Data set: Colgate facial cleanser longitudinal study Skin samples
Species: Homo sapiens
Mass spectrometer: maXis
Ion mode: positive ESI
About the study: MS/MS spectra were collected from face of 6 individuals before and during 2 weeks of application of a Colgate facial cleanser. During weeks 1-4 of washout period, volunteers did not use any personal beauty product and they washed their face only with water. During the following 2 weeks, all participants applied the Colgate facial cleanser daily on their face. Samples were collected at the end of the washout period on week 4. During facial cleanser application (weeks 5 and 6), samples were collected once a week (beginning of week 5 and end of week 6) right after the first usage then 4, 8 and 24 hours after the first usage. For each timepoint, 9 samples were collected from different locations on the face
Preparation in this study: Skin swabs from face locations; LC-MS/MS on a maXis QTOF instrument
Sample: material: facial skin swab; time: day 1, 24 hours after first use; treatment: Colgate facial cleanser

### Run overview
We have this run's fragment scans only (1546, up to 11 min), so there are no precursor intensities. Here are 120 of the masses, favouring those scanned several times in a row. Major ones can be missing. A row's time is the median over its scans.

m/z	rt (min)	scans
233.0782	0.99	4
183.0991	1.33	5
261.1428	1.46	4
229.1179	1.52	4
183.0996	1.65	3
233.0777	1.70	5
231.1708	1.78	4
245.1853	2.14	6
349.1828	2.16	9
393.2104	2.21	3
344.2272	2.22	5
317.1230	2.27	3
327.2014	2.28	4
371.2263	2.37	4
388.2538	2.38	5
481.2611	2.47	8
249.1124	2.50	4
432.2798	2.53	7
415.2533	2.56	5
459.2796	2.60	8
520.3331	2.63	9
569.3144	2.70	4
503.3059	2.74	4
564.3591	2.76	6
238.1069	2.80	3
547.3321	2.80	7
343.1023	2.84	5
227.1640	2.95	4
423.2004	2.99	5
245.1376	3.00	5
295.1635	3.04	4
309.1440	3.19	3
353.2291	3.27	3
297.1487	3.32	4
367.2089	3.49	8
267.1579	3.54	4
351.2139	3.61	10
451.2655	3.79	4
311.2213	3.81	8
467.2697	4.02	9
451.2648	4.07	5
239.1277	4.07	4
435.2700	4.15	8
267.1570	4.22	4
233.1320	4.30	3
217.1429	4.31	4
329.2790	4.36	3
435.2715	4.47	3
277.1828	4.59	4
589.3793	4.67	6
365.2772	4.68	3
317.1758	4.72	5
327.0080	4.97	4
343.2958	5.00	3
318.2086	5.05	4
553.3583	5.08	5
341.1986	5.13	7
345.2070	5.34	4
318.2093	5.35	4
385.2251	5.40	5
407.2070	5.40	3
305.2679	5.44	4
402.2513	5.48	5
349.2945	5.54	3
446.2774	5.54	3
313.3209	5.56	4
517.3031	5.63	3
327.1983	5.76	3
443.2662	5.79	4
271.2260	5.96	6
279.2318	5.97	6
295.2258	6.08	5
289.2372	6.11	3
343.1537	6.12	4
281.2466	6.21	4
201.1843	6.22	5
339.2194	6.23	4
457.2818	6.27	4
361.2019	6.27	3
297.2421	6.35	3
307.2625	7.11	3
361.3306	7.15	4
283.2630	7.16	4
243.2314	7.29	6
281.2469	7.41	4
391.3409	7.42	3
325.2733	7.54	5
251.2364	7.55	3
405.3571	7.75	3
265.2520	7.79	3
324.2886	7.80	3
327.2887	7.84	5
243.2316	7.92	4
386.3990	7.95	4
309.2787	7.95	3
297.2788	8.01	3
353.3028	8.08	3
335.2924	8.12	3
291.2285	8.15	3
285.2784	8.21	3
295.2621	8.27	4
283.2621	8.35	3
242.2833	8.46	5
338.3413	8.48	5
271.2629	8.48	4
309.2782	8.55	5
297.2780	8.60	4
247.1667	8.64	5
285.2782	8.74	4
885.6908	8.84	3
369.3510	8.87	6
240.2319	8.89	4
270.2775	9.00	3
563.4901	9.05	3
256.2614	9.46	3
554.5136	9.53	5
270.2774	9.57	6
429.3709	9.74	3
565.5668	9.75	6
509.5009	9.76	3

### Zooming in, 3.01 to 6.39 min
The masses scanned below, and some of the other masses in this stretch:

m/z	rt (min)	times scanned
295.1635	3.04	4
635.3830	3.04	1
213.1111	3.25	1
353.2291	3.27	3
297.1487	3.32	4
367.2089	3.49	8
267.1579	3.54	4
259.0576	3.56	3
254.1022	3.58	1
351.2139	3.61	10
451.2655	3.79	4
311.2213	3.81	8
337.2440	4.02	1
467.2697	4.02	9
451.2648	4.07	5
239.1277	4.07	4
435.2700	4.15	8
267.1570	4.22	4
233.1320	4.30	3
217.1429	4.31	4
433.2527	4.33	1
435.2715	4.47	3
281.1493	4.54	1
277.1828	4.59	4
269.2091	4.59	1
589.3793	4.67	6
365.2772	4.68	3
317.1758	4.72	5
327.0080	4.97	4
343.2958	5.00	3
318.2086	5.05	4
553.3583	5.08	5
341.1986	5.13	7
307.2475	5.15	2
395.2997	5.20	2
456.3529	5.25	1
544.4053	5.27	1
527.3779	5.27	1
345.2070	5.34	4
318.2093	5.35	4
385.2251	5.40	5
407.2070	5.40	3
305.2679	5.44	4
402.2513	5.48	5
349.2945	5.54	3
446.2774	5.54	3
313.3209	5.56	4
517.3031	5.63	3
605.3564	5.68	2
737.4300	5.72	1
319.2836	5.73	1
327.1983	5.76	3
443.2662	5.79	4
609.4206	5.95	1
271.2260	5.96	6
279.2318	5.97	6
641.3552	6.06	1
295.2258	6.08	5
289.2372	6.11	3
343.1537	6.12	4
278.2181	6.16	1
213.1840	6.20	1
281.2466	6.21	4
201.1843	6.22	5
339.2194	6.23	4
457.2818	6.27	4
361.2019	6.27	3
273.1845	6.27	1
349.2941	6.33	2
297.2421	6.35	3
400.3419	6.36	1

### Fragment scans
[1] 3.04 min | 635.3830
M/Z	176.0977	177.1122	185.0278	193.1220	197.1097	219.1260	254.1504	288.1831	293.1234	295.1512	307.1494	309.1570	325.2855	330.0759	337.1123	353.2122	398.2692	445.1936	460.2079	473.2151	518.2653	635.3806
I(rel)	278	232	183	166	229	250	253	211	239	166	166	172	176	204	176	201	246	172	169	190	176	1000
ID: Best ion formula, uncertain: C28H59O15+. This scan alone may not settle the call.

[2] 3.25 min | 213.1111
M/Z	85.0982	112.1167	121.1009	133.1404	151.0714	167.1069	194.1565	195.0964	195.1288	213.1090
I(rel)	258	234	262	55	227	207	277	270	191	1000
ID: Losses from the precursor: CH2O2 to 167.1069. By mass alone: 121.1009 C9H13+. No confident formula. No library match.

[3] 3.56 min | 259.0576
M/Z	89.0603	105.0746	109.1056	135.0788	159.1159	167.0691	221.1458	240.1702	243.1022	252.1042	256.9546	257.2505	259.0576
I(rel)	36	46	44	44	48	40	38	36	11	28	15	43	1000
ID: Ion formula C12H12NaO5+; adduct and structure open. This ion alone may not settle the call.

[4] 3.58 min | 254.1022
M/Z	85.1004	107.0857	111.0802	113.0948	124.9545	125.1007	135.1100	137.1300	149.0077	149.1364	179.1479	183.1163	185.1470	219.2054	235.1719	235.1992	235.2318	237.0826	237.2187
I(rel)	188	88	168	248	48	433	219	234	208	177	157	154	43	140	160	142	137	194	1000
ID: By mass alone: 107.0857 C8H11+, 85.1004 C6H13+. No confident formula. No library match.

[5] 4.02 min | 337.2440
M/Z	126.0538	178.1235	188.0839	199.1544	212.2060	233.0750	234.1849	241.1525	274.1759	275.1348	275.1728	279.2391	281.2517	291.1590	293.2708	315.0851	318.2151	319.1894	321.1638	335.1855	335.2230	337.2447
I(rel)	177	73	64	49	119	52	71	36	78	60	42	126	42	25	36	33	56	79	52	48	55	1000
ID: Best ion formula, uncertain: C17H34N2NaO3+. This scan alone may not settle the call.

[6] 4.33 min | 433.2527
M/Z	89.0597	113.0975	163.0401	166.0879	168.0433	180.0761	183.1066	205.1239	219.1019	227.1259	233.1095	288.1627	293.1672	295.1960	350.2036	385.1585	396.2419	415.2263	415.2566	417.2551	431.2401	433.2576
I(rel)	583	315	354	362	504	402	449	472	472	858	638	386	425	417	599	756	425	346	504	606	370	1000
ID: By mass alone: 89.0597 C4H9O2+. Often a marker: 89.0597 (polyethylene glycol unit); isomers are possible. No confident formula. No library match.

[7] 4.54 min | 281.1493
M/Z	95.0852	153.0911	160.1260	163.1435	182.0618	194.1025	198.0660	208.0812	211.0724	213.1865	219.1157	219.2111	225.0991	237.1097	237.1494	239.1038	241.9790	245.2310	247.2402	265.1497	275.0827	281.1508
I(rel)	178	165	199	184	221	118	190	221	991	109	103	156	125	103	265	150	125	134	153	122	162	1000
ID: Losses from the precursor: C3H6 to 239.1038. By mass alone: 95.0852 C7H11+. Formula candidates: C14H21N2O4+ 0.16. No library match.

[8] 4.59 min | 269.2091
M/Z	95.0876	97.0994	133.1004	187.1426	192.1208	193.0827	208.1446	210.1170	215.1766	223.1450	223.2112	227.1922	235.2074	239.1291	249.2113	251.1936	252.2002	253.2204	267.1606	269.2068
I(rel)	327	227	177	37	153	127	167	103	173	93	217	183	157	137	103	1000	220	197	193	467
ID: Best ion formula, uncertain: C16H29O3+. This scan alone may not settle the call. Some main peaks are unassigned, so the spectrum may be mixed.

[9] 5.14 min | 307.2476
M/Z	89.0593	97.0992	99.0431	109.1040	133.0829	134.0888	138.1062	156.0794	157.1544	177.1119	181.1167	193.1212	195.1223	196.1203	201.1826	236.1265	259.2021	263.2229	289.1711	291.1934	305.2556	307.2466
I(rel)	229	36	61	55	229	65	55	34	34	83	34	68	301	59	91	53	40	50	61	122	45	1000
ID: Best ion formula, uncertain: C16H35O5+. This scan alone may not settle the call.

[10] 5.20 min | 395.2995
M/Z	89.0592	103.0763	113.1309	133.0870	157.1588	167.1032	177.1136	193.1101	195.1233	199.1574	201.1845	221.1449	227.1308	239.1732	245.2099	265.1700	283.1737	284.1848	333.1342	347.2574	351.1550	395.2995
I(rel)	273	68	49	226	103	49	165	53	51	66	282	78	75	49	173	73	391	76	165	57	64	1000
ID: Best ion formula, uncertain: C20H43O7+. Estimated probability 0.60.
Possible structures for C20H42O7 [M+H]+ (probability):
  CCCCCCCCOCCOCCOCCOCCOCCOCCO, p=0.19
  CCCCC(CCC)OCCOCCOCCOCCOCCOCCO, p=0.07
  CCCCCCC(C)OCCOCCOCCOCCOCCOCCO, p=0.07
  CCCCC(CC)COCCOCCOCCOCCOCCOCCO, p=0.06
  CCCCCC(CC)OCCOCCOCCOCCOCCOCCO, p=0.06
  other, p=0.55
Peak formulas, by exact mass:
  89.0592 C4H9O2+
  103.0763 C5H11O2+
  133.0870 C6H13O3+
  157.1588 C10H21O+
  195.1233 C8H19O5+
  201.1845 C12H25O2+ loss of C8H18O5
  245.2099 C14H29O3+ loss of C6H14O4
  283.1737 C12H27O7+ loss of C8H16
  395.2995 C20H43O7+ precursor

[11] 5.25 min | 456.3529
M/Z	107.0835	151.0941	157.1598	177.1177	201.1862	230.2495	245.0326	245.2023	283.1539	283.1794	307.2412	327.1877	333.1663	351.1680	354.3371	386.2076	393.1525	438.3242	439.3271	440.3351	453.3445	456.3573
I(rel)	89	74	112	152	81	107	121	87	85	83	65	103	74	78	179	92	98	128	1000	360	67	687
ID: Losses from the precursor: NH3 to 439.3271. No confident formula. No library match.

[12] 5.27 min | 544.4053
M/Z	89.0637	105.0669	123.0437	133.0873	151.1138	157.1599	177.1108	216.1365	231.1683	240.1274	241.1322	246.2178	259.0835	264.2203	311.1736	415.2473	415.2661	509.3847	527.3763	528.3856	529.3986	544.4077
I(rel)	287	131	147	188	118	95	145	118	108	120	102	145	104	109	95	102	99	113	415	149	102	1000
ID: Best ion formula, uncertain: C26H58NO10+. This spectrum alone may not be enough to confirm it.

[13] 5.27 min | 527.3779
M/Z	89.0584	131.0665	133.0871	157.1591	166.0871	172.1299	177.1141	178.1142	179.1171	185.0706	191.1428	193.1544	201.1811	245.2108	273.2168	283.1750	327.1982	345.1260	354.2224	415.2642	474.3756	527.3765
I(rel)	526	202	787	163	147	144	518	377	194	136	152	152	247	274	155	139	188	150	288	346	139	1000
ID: By mass alone: 89.0584 C4H9O2+. Often a marker: 89.0584 (polyethylene glycol unit); isomers are possible. No confident formula. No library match.

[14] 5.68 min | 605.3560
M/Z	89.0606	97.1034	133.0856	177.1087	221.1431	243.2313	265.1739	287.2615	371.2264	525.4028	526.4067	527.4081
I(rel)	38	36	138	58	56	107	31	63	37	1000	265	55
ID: Likely formula C27H56O12S ([M+H]+, ion C27H57O12S+). Estimated probability 0.95.
Possible structures for C27H56O12S [M+H]+ (probability):
  CCCCCCCCCCCOCCOCCOCCOCCOCCOCCOCCOCCOS(=O)(=O)O (in silico), p=0.22
  other, p=0.78
Peak formulas, by exact mass:
  133.0856 C6H13O3+
  243.2313 C15H31O2+
  525.4028 C27H57O9+ loss of SO3

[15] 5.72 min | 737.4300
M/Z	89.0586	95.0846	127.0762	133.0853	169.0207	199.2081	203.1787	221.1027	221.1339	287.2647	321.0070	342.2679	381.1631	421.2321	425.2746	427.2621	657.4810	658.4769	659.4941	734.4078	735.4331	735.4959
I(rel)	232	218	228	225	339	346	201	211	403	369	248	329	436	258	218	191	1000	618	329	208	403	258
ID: Best ion formula, uncertain: C33H69O15S+. This scan alone may not settle the call.

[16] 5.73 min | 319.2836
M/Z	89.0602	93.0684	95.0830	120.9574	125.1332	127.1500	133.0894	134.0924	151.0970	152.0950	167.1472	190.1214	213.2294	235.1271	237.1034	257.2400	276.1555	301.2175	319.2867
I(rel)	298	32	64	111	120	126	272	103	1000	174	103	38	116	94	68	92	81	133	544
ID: Likely formula C18H38O4 ([M+H]+, ion C18H39O4+). Estimated probability 0.98.
Peak formulas, by exact mass:
  125.1332 C9H17+
  151.0970 C6H15O4+ loss of C12H24
  319.2867 C18H39O4+ precursor

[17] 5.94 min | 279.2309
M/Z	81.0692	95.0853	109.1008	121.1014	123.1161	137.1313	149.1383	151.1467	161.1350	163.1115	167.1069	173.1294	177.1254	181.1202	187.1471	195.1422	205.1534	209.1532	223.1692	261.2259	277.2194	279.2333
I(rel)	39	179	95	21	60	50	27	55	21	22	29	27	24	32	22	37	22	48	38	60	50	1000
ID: Ion formula C18H31O2+; adduct and structure open. Estimated probability 1.00.
Peak formulas, by exact mass:
  81.0692 C6H9+ loss of C12H22O2
  95.0853 C7H11+ loss of C11H20O2
  109.1008 C8H13+ loss of C10H18O2
  121.1014 C9H13+ loss of C9H18O2
  123.1161 C9H15+ loss of C9H16O2
  137.1313 C10H17+ loss of C8H14O2
  151.1467 C11H19+ loss of C7H12O2
  163.1115 C11H15O+ loss of C7H16O
  167.1069 C10H15O2+ loss of C8H16
  209.1532 C13H21O2+ loss of C5H10
  223.1692 C14H23O2+ loss of C4H8
  279.2333 C18H31O2+ precursor

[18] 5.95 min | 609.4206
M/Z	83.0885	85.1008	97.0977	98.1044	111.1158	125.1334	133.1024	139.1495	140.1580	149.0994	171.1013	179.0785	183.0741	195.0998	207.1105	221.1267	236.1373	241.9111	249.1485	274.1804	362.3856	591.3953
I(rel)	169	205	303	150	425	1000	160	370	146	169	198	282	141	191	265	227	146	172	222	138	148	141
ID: By mass alone: 125.1334 C9H17+, 111.1158 C8H15+, 85.1008 C6H13+. No confident formula. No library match.

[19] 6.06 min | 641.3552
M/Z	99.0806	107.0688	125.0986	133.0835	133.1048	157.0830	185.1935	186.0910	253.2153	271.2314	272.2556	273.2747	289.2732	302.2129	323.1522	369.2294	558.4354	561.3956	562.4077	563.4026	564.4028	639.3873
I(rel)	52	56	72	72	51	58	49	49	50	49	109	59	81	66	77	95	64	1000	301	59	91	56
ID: Likely formula C28H58O12S ([M+Na]+, ion C28H58NaO12S+). This ion alone may not settle the call. Estimated probability 0.81.
Peak formulas, by exact mass:
  99.0806 C6H11O+
  107.0688 C4H11O3+
  133.1048 C7H17S+
  157.0830 C6H14NaO3+
  289.2732 C17H37O3+
  323.1522 C14H27O6S+
  369.2294 C17H37O6S+
  561.3956 C28H58NaO9+ loss of SO3

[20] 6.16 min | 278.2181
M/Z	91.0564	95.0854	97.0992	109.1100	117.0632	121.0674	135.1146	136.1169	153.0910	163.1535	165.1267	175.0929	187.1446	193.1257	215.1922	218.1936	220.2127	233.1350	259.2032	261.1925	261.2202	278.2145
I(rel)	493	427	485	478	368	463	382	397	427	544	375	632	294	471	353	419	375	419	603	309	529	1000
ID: Losses from the precursor: NH3 to 261.1925. By mass alone: 95.0854 C7H11+. No confident formula. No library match.

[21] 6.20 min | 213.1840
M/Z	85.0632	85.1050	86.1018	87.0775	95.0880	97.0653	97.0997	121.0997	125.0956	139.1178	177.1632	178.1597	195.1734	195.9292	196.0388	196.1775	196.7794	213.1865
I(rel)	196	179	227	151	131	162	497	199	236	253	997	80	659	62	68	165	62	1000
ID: Likely formula C13H24O2 ([M+H]+, ion C13H25O2+). Estimated probability 0.94.
Possible structures for C13H24O2 [M+H]+ (probability):
  delta-Tridecalactone, CCCCCCCCC1CCCC(=O)O1, p=0.12
  5-nonyloxolan-2-one, CCCCCCCCCC1CCC(=O)O1, p=0.05
  10-Methyldodecan-4-olide, CCC(C)CCCCCC1CCC(=O)O1, p=0.04
  other, p=0.79
Peak formulas, by exact mass:
  97.0653 C6H9O+ loss of C7H16O
  97.0997 C7H13+ loss of C6H12O2
  125.0956 C8H13O+ loss of C5H12O
  177.1632 C13H21+ loss of 2 H2O
  195.1734 C13H23O+ loss of H2O
  213.1865 C13H25O2+ precursor

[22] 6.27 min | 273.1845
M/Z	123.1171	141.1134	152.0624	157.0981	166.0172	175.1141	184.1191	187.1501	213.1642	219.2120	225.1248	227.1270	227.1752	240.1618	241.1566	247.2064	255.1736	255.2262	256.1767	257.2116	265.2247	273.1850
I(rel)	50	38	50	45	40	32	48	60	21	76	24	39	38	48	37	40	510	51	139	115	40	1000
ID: Likely formula C18H24O2 ([M+H]+, ion C18H25O2+). Estimated probability 0.95.
Possible structures for C18H24O2 [M+H]+ (probability):
  Galaxolidone, CC1COC(=O)c2cc3c(cc21)C(C)(C)C(C)C3(C)C, p=0.39
  other, p=0.61
Peak formulas, by exact mass:
  123.1171 C9H15+ loss of C9H10O2
  213.1642 C16H21+ loss of C2H4O2
  241.1566 C17H21O+ loss of CH4O
  255.1736 C18H23O+ loss of H2O
  273.1850 C18H25O2+ precursor

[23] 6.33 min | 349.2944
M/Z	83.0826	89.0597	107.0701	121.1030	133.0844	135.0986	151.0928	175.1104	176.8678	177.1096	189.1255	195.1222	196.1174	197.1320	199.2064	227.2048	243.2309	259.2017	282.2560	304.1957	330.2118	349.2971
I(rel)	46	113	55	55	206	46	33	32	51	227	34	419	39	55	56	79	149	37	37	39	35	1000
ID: Likely formula C19H40O5 ([M+H]+, ion C19H41O5+). Estimated probability 0.96. Likely class: Organooxygen compounds.
Possible structures for C19H40O5 [M+H]+ (probability):
  2-[2-[2-(2-undecoxyethoxy)ethoxy]ethoxy]ethanol, CCCCCCCCCCCOCCOCCOCCOCCO, p=0.29
  2-[2-[2-(2-undecan-5-yloxyethoxy)ethoxy]ethoxy]ethanol, CCCCCCC(CCCC)OCCOCCOCCOCCO, p=0.08
  2-[2-[2-[2-(3-methyldecoxy)ethoxy]ethoxy]ethoxy]ethanol, CCCCCCCC(C)CCOCCOCCOCCOCCO, p=0.05
  2-[2-[2-[2-(2-methyldecoxy)ethoxy]ethoxy]ethoxy]ethanol, CCCCCCCCC(C)COCCOCCOCCOCCO, p=0.05
  other, p=0.53
Peak formulas, by exact mass:
  107.0701 C4H11O3+
  195.1222 C8H19O5+ loss of C11H22
  199.2064 C13H27O+ loss of C6H14O4
  243.2309 C15H31O2+ loss of C4H10O3
  349.2971 C19H41O5+ precursor

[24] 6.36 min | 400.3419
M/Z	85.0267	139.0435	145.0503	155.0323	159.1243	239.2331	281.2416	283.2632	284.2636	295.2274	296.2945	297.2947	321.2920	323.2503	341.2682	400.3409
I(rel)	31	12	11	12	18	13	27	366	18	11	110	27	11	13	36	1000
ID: Ion formula C23H46NO4+; adduct and structure open. Estimated probability 0.94.
Peak formulas, by exact mass:
  283.2632 C18H35O2+ loss of C5H11NO2
  296.2945 C19H38NO+ loss of C4H8O3
  341.2682 C20H37O4+ loss of C3H9N
  400.3409 C23H46NO4+ precursor

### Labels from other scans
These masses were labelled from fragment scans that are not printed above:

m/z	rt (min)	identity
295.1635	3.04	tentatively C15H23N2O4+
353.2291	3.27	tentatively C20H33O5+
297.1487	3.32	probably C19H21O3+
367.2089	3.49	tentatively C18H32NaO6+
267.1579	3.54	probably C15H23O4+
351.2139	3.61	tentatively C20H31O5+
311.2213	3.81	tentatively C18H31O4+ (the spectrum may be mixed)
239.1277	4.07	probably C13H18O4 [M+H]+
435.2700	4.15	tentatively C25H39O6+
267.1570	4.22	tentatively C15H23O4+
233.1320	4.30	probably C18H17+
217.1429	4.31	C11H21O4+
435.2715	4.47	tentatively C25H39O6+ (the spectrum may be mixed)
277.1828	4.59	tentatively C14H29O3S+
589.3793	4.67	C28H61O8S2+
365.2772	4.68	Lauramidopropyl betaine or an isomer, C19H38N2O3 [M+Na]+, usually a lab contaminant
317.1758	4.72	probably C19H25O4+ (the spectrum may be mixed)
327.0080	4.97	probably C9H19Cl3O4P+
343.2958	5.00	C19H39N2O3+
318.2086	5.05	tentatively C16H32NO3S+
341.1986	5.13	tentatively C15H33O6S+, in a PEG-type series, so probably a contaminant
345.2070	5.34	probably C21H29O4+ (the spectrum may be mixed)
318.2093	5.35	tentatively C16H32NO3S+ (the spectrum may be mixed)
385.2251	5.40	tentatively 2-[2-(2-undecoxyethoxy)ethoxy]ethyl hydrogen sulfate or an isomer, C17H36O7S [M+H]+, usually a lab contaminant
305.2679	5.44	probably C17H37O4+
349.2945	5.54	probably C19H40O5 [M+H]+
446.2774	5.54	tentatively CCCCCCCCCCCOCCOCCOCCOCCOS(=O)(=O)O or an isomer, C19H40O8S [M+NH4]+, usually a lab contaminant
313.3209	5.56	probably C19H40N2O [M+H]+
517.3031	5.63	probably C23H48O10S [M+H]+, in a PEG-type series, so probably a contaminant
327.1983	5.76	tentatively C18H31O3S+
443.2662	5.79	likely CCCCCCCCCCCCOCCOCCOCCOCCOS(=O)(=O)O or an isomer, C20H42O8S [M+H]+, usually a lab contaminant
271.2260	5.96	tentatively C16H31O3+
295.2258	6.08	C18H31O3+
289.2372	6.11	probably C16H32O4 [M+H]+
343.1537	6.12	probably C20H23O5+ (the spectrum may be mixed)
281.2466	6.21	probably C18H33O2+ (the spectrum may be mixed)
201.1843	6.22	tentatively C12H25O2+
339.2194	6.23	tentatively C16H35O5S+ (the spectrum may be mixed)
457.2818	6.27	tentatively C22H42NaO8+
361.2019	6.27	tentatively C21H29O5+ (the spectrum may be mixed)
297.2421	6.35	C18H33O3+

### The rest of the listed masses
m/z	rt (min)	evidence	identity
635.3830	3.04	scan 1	tentatively C28H59O15+, in a PEG-type series, so probably a contaminant
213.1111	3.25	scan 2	unlabelled
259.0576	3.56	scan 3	probably C12H12NaO5+
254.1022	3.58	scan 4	unlabelled
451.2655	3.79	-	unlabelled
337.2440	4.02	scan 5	tentatively C17H34N2NaO3+
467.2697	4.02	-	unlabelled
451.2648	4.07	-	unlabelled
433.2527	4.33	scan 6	unlabelled
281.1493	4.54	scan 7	unlabelled
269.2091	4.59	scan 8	tentatively C16H29O3+ (the spectrum may be mixed)
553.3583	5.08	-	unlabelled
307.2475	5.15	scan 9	tentatively C16H35O5+
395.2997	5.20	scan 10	tentatively C20H43O7+
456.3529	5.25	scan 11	unlabelled
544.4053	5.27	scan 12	tentatively C26H58NO10+
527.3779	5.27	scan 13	unlabelled
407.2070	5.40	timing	probably [M+Na]+ of the molecule that gives 385.2251 (C17H36O7S), usually a lab contaminant
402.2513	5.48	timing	probably [M+NH4]+ of the molecule that gives 385.2251 (C17H36O7S), usually a lab contaminant
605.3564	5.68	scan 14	probably C27H56O12S [M+H]+
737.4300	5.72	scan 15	tentatively C33H69O15S+
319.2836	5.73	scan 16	probably C18H38O4 [M+H]+
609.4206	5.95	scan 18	unlabelled
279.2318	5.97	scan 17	C18H31O2+
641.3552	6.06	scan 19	probably C28H58O12S [M+Na]+
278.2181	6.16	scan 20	unlabelled
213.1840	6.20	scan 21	probably C13H24O2 [M+H]+
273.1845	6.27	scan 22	probably C18H24O2 [M+H]+
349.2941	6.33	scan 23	probably C19H40O5 [M+H]+
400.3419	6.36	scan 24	C23H46NO4+

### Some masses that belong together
- At 5.40 min, 3 masses probably come from one molecule, tentatively 2-[2-(2-undecoxyethoxy)ethoxy]ethyl hydrogen sulfate or an isomer (C17H36O7S), usually a lab contaminant: 385.2251 [M+H]+, 407.2070 [M+Na]+ and 402.2513 [M+NH4]+.